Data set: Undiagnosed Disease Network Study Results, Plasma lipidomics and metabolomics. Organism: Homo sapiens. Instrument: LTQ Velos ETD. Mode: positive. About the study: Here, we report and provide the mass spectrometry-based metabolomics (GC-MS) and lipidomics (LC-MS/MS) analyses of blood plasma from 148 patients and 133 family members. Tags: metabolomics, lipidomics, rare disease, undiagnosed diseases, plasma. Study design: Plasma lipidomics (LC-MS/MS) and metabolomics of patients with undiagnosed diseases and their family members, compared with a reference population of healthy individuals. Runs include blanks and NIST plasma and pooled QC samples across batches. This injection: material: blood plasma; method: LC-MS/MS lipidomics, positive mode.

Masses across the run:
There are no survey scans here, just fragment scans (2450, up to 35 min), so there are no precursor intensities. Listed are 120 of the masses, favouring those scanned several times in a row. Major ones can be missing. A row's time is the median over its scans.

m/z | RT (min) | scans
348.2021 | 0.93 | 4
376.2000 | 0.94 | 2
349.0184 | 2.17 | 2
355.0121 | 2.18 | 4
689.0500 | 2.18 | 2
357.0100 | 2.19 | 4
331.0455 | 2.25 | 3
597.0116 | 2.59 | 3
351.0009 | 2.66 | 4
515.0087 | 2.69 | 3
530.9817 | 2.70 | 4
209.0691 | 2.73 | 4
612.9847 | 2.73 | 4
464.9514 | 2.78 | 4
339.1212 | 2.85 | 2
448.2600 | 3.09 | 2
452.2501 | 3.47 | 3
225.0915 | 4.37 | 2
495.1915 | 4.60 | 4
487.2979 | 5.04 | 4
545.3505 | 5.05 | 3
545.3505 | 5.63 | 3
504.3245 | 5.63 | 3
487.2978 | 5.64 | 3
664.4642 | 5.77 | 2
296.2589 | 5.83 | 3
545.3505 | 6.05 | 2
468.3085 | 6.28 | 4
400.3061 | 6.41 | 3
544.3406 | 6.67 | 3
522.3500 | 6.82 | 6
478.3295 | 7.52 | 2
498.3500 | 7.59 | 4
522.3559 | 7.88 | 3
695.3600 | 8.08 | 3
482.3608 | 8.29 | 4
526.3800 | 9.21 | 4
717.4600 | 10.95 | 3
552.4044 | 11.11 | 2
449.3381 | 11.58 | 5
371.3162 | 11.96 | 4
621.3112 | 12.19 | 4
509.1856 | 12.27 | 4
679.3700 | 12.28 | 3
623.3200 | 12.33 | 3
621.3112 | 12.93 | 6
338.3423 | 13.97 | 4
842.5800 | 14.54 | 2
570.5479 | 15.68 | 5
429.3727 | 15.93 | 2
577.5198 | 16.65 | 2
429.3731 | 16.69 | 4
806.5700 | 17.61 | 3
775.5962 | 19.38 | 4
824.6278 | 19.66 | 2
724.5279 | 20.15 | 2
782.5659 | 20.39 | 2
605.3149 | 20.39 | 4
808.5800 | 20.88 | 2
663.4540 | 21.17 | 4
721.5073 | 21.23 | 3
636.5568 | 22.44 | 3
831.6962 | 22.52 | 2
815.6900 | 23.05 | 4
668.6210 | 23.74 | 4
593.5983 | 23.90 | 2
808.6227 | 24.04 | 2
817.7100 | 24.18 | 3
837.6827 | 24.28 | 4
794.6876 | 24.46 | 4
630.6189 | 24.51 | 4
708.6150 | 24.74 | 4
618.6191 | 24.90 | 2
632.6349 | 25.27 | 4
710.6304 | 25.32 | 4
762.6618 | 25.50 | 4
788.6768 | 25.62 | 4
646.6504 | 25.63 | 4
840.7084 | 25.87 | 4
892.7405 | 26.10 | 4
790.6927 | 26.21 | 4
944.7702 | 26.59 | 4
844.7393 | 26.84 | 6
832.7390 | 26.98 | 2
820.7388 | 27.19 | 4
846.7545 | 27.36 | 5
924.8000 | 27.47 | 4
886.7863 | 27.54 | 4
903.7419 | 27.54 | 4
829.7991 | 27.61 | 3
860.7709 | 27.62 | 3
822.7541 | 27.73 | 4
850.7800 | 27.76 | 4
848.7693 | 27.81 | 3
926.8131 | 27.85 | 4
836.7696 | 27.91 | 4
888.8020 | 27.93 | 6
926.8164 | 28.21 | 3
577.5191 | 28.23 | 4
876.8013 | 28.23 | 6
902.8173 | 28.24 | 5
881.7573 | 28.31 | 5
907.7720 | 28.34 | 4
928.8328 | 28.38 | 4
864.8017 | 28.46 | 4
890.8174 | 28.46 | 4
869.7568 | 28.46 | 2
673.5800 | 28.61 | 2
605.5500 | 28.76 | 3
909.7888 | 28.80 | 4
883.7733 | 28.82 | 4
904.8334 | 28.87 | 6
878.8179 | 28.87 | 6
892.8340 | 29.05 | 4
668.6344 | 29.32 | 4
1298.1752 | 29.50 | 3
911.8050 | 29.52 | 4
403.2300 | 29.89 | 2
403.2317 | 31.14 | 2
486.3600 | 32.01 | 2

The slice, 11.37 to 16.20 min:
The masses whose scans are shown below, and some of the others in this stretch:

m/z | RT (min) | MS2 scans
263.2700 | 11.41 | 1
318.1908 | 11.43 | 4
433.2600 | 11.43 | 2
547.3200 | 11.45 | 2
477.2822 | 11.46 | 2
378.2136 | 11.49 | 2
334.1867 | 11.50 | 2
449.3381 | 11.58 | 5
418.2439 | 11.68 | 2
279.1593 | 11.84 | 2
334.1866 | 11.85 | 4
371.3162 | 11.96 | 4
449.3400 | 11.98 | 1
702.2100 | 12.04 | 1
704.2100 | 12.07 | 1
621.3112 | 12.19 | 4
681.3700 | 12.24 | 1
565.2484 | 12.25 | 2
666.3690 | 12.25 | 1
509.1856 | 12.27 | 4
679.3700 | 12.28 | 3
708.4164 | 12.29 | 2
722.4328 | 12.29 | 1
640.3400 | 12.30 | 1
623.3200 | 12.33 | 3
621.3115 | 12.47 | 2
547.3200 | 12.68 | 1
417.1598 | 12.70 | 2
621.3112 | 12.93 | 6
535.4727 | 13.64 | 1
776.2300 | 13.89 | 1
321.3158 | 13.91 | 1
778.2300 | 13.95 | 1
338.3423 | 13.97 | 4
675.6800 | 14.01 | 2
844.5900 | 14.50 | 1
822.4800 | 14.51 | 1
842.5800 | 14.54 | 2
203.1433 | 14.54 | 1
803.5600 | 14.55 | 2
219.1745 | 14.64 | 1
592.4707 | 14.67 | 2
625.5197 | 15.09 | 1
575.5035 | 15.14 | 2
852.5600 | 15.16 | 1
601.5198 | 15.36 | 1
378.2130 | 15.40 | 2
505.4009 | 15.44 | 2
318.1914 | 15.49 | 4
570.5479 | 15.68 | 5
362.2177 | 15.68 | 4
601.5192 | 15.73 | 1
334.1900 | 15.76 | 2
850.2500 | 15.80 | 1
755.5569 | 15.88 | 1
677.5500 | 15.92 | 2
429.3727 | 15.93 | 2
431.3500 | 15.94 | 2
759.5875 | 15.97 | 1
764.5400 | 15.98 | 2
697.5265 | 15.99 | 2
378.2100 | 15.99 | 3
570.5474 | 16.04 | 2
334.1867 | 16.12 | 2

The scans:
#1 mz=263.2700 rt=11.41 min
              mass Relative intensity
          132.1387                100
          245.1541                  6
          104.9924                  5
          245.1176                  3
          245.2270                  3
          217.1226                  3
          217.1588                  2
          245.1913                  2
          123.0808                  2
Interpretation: Ion formula probably C14H35N2O2+. Estimated probability 0.74.
Peak assignments:
132.1387 C7H18NO+ (C7H17NO lost)

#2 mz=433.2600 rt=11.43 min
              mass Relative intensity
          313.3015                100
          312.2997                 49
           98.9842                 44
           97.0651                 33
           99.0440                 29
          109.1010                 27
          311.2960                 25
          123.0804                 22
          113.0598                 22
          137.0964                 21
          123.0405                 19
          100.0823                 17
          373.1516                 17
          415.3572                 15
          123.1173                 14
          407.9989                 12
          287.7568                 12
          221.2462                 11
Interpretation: Small ions: 137.0964 C9H13O+, 123.1173 C9H15+, 113.0598 C6H9O2+, 109.1010 C8H13+, 97.0651 C6H9O+. No formula scored well. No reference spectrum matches.

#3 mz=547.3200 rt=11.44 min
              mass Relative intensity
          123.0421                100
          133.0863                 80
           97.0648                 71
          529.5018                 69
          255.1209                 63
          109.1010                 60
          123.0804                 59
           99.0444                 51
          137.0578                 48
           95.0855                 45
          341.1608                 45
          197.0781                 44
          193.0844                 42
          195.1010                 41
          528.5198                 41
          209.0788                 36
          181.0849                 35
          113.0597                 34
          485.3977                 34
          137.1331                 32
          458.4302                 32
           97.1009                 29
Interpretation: Small ions: 137.1331 C10H17+, 133.0863 C6H13O3+, 109.1010 C8H13+, 99.0444 C5H7O2+, 97.1009 C7H13+, 97.0648 C6H9O+, 95.0855 C7H11+. Often a marker: 133.0863 (polyethylene glycol unit); isomers are possible. No formula scored well. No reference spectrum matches.

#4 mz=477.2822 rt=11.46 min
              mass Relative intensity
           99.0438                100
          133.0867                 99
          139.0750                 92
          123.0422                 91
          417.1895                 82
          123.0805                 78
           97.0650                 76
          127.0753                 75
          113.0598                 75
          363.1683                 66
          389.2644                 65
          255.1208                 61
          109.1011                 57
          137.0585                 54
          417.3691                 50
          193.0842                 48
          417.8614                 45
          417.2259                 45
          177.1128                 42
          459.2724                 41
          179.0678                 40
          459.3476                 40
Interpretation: Losses from the precursor: H2O to 459.2724. Small ions: 133.0867 C6H13O3+, 123.0805 C8H11O+, 113.0598 C6H9O2+, 109.1011 C8H13+, 97.0650 C6H9O+. Often a marker: 133.0867 (polyethylene glycol unit); isomers are possible. No formula scored well. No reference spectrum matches.

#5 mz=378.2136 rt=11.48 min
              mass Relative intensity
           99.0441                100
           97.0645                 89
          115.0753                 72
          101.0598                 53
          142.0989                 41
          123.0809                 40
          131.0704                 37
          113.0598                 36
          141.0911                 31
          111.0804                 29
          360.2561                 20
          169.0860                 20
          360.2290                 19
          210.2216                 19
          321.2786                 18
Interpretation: Small ions: 141.0911 C8H13O2+, 131.0704 C6H11O3+, 123.0809 C8H11O+, 113.0598 C6H9O2+, 101.0598 C5H9O2+, 99.0441 C5H7O2+. Ranked ion formulas (unconfirmed): C17H32NO8+, score 0.37. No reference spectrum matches.

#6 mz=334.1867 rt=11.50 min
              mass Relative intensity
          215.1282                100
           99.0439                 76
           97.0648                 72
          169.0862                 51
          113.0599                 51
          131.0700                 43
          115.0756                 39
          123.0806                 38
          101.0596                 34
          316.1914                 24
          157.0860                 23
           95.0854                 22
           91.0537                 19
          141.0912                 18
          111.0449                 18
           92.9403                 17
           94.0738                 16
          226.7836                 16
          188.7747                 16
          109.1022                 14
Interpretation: C15H28NO7+; most likely C15H24O7 as [M+NH4]+. No structure assigned. This scan alone may not settle the call. Estimated probability 0.75.
Peak assignments:
91.0537 C7H7+
95.0854 C7H11+
97.0648 C6H9O+
99.0439 C5H7O2+
101.0596 C5H9O2+
109.1022 C8H13+
111.0449 C6H7O2+
113.0599 C6H9O2+
115.0756 C6H11O2+
123.0806 C8H11O+
131.0700 C6H11O3+
141.0912 C8H13O2+ (C7H15NO5 lost)
157.0860 C8H13O3+ (C7H15NO4 lost)
169.0862 C9H13O3+ (C6H15NO4 lost)
215.1282 C11H19O4+ (C4H9NO3 lost)

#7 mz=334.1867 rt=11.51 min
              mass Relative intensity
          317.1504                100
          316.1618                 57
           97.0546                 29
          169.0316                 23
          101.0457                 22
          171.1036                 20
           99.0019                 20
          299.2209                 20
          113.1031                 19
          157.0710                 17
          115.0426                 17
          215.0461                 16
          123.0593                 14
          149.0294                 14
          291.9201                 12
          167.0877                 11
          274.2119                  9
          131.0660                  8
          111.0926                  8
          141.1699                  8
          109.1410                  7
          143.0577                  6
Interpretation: Ion formula probably C15H28NO7+. This scan alone may not settle the call.

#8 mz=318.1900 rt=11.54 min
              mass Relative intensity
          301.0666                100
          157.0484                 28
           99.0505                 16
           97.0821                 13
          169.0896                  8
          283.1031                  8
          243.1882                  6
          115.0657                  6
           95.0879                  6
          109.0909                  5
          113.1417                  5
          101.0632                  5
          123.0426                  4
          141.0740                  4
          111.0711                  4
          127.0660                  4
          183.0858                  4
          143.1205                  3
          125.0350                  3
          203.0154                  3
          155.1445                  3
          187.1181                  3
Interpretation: The ion is C15H28NO6+. This scan alone may not settle the call. Some main peaks are unassigned, so the spectrum may be mixed.

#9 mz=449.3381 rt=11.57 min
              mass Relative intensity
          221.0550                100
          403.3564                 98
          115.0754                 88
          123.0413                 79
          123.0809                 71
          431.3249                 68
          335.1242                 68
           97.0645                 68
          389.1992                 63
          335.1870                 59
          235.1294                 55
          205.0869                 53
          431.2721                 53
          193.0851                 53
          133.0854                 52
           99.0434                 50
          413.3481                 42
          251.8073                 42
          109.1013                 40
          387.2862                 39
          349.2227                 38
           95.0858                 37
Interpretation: Ion formula probably C26H45N2O4+. This scan alone may not settle the call.

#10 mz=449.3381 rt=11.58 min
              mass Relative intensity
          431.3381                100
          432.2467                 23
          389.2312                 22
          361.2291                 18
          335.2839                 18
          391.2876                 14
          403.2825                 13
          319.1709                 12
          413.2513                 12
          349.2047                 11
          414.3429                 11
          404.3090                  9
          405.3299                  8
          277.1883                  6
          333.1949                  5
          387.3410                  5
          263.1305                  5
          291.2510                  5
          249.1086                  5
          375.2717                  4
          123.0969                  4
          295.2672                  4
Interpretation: Ion formula probably C26H45N2O4+. This scan alone may not settle the call.

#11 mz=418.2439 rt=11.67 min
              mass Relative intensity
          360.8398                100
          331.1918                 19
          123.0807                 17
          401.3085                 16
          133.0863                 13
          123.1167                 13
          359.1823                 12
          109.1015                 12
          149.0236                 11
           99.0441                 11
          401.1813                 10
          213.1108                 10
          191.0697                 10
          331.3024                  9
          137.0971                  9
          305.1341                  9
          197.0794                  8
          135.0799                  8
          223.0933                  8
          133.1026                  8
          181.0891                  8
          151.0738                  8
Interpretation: Small ions: 133.0863 C6H13O3+, 123.1167 C9H15+, 123.0807 C8H11O+, 109.1015 C8H13+, 99.0441 C5H7O2+. No formula scored well. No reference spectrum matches.

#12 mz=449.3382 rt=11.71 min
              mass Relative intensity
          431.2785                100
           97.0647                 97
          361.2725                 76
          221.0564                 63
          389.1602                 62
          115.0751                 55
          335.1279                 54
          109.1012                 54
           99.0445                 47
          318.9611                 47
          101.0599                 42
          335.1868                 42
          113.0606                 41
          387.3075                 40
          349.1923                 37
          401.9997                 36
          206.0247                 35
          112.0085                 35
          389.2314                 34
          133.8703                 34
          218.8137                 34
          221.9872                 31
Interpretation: Ion formula probably C26H45N2O4+. This scan alone may not settle the call.

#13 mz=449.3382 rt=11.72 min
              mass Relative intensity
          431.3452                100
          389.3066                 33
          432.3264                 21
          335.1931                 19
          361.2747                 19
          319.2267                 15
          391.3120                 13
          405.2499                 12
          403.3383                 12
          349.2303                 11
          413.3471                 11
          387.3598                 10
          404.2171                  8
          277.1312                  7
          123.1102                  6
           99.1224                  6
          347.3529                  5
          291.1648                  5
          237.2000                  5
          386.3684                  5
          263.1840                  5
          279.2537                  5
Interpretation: Ion formula probably C26H45N2O4+. This scan alone may not settle the call.

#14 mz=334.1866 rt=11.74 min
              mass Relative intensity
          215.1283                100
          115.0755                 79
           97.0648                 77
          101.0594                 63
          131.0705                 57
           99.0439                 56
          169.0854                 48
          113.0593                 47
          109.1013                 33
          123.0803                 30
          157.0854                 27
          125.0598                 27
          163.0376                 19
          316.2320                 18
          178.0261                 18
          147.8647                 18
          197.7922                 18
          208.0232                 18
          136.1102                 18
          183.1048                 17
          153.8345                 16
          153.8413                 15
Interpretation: Ion formula probably C15H28NO7+. The call may need more than this one scan. Estimated probability 0.80.
Peak assignments:
97.0648 C6H9O+
99.0439 C5H7O2+
101.0594 C5H9O2+
109.1013 C8H13+
113.0593 C6H9O2+
115.0755 C6H11O2+
123.0803 C8H11O+
125.0598 C7H9O2+
131.0705 C6H11O3+
157.0854 C8H13O3+ (C7H15NO4 lost)
169.0854 C9H13O3+ (C6H15NO4 lost)
178.0261 C9H6O4+•
183.1048 C13H13N+•
215.1283 C11H19O4+ (C4H9NO3 lost)

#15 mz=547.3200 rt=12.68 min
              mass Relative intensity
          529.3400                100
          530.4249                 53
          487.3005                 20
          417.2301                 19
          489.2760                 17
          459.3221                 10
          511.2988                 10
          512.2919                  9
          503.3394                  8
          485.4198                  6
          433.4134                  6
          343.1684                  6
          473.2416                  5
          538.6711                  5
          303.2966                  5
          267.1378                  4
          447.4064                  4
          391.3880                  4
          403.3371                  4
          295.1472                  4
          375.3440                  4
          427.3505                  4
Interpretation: Losses from the precursor: 2 H2O to 511.2988, C2H4O2 to 487.3005. No formula scored well. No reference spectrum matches.

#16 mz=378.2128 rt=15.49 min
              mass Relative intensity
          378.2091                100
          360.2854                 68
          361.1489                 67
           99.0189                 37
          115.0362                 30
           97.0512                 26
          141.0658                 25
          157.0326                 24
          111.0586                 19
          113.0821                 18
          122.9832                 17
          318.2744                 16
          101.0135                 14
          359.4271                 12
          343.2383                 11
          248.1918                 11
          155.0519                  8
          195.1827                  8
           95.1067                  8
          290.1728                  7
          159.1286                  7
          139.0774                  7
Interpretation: Small ions: 141.0658 C6H9N2O2+, 113.0821 C4H9N4+, 99.0189 C3H3N2O2+. No formula scored well. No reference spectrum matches.

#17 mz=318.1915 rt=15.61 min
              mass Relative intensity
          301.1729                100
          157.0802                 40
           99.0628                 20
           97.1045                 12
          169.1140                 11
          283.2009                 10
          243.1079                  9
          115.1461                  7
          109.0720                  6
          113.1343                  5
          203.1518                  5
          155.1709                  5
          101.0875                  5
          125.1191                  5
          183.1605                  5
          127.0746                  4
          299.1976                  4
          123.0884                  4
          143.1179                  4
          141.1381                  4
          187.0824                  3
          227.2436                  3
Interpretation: The ion is C15H28NO6+. This scan alone may not settle the call. Some main peaks are unassigned, so the spectrum may be mixed.

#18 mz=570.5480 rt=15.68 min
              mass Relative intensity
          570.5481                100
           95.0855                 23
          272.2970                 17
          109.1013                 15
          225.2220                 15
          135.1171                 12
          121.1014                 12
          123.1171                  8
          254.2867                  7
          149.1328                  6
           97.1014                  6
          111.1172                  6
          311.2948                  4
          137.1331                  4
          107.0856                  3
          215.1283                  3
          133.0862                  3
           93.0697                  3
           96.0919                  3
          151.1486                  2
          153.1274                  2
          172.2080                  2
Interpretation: Small ions: 151.1486 C11H19+, 149.1328 C11H17+, 137.1331 C10H17+, 135.1171 C10H15+, 133.0862 C6H13O3+, 123.1171 C9H15+, 121.1014 C9H13+, 111.1172 C8H15+, 109.1013 C8H13+, 107.0856 C8H11+, 97.1014 C7H13+, 95.0855 C7H11+, 93.0697 C7H9+. No formula scored well. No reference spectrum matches.

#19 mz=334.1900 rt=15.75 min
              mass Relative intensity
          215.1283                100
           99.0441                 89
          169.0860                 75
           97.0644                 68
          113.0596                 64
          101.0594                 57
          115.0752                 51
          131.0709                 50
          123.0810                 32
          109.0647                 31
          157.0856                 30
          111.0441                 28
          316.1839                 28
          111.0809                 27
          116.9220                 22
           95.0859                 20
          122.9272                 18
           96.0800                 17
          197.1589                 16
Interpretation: Small ions: 131.0709 C6H11O3+, 123.0810 C8H11O+, 111.0809 C7H11O+, 111.0441 C6H7O2+, 99.0441 C5H7O2+, 95.0859 C7H11+. No formula scored well. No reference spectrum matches.

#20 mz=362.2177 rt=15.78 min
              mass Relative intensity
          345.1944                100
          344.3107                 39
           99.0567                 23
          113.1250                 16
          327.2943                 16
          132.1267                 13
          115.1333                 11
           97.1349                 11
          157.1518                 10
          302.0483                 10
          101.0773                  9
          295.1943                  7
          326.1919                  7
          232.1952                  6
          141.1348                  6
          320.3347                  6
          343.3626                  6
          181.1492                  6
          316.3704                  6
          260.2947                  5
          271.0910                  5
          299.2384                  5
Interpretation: The ion is C17H32NO7+. This scan alone may not settle the call.

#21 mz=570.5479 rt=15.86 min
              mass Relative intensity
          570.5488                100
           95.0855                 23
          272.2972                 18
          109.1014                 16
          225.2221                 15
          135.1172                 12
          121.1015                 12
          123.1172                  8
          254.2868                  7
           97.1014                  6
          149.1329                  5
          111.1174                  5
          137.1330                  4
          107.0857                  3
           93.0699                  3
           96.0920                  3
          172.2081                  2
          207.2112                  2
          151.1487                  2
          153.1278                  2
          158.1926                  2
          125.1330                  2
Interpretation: Small ions: 153.1278 C10H17O+, 151.1487 C11H19+, 149.1329 C11H17+, 137.1330 C10H17+, 135.1172 C10H15+, 125.1330 C9H17+, 123.1172 C9H15+, 121.1015 C9H13+, 111.1174 C8H15+, 109.1014 C8H13+, 107.0857 C8H11+, 97.1014 C7H13+, 95.0855 C7H11+, 93.0699 C7H9+. No formula scored well. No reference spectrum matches.

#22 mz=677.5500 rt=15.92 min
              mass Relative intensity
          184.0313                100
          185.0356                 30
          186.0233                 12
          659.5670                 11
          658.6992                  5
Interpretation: Likely inorganic or metal-containing ion. This scan alone may not settle the call. Estimated probability 0.78.

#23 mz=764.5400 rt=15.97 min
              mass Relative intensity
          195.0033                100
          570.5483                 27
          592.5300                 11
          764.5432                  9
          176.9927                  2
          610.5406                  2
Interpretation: Ion formula probably C40H79NO10P+. This scan alone may not settle the call. Some main peaks are unassigned, so the spectrum may be mixed.

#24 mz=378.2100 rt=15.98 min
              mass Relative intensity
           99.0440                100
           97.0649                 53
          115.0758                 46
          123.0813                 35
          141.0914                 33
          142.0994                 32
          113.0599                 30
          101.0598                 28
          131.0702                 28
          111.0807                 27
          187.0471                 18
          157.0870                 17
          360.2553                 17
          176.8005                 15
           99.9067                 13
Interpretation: Ranked ion formulas (unconfirmed): C21H32NO3S+, score 0.52; C15H33NNaO8+, score 0.13. The first would be C21H31NO3S as [M+H]+. Assuming C21H32NO3S+: fragment formulas: 157.0870 C8H13O3+, 141.0914 C8H13O2+, 131.0702 C6H11O3+, 123.0813 C8H11O+, 115.0758 C6H11O2+, 113.0599 C6H9O2+, 111.0807 C7H11O+, 101.0598 C5H9O2+, 99.0440 C5H7O2+, 97.0649 C6H9O+. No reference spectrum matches.

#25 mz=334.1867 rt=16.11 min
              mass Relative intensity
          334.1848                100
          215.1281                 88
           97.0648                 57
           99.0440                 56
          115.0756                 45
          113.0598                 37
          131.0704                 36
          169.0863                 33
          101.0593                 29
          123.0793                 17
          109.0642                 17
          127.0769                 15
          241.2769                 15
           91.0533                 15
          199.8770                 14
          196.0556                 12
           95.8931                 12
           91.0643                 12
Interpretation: Ion formula probably C15H28NO7+. The call may need more than this one scan. Estimated probability 0.78.
Peak assignments:
97.0648 C6H9O+
99.0440 C5H7O2+
101.0593 C5H9O2+
109.0642 C7H9O+
113.0598 C6H9O2+
115.0756 C6H11O2+
131.0704 C6H11O3+
169.0863 C9H13O3+ (C6H15NO4 lost)
215.1281 C11H19O4+ (C4H9NO3 lost)
334.1848 C15H28NO7+ precursor

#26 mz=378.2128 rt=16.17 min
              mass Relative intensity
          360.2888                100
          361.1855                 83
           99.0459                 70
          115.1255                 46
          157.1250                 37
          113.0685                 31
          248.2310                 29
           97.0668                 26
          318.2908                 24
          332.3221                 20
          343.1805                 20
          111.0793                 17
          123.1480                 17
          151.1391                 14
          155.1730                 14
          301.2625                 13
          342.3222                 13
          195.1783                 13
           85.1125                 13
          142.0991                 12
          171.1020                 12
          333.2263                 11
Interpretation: Ion formula probably C17H32NO8+. The call may need more than this one scan.

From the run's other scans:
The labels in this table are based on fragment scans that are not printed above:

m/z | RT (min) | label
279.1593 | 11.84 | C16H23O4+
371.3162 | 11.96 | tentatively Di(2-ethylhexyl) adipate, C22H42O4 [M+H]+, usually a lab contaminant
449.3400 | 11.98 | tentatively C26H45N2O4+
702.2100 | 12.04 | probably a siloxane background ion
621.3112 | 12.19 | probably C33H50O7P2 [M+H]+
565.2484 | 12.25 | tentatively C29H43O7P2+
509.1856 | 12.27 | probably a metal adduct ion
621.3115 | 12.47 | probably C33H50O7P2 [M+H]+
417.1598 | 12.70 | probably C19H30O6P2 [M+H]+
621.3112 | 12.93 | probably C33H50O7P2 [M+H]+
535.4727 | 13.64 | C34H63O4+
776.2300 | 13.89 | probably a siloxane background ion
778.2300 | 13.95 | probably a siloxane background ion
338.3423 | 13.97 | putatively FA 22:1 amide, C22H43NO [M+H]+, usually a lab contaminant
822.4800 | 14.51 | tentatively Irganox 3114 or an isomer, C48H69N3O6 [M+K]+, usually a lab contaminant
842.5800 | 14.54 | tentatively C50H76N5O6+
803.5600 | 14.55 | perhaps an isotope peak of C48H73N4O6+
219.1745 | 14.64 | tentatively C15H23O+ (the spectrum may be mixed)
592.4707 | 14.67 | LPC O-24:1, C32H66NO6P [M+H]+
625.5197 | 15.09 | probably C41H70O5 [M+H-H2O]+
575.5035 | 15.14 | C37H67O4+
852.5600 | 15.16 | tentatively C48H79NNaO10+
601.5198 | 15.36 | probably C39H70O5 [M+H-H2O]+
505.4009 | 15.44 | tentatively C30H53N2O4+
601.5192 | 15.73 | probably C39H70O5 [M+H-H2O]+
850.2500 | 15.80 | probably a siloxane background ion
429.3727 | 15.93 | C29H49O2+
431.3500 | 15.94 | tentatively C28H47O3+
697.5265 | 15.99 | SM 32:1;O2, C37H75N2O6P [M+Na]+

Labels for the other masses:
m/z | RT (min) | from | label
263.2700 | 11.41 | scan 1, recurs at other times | tentatively C14H35N2O2+ (perhaps background, or a peak's tail)
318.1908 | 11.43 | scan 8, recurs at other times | probably C15H28NO6+ (the spectrum may be mixed) (perhaps background, or a peak's tail)
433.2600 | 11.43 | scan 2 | not assigned
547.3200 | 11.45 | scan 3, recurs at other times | not assigned (perhaps background, or a peak's tail)
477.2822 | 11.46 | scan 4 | not assigned
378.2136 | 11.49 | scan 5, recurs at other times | not assigned (perhaps background, or a peak's tail)
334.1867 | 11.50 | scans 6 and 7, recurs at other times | probably C15H24O7 [M+NH4]+ (perhaps background, or a peak's tail)
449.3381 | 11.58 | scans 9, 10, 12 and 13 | tentatively C26H45N2O4+
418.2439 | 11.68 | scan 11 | not assigned
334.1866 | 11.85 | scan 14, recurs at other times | tentatively C15H28NO7+ (perhaps background, or a peak's tail)
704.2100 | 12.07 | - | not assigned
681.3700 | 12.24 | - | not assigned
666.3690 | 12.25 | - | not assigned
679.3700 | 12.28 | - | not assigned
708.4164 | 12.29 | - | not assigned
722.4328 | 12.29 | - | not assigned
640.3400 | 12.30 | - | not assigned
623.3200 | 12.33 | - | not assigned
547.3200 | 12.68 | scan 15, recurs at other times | not assigned (perhaps background, or a peak's tail)
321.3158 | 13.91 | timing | probably [M+H-NH3]+ of the molecule that gives 338.3423 (putatively FA 22:1 amide), usually a lab contaminant
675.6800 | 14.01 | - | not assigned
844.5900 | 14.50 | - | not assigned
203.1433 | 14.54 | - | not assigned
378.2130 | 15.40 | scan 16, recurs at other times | not assigned (perhaps background, or a peak's tail)
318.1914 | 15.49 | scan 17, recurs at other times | probably C15H28NO6+ (the spectrum may be mixed) (perhaps background, or a peak's tail)
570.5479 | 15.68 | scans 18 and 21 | not assigned
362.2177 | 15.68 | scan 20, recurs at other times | probably C17H32NO7+ (perhaps background, or a peak's tail)
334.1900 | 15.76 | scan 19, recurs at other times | not assigned (perhaps background, or a peak's tail)
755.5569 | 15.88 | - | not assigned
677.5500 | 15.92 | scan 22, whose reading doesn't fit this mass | not assigned
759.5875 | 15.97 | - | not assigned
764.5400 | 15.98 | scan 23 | tentatively C40H79NO10P+ (the spectrum may be mixed)
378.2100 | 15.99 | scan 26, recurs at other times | tentatively C17H32NO8+ (perhaps background, or a peak's tail)
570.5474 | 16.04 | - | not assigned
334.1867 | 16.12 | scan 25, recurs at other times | tentatively C15H28NO7+ (perhaps background, or a peak's tail)

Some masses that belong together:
- At 13.97 min, 2 masses probably come from one molecule, putatively FA 22:1 amide (C22H43NO), usually a lab contaminant: 338.3423 [M+H]+ and 321.3158 [M+H-NH3]+.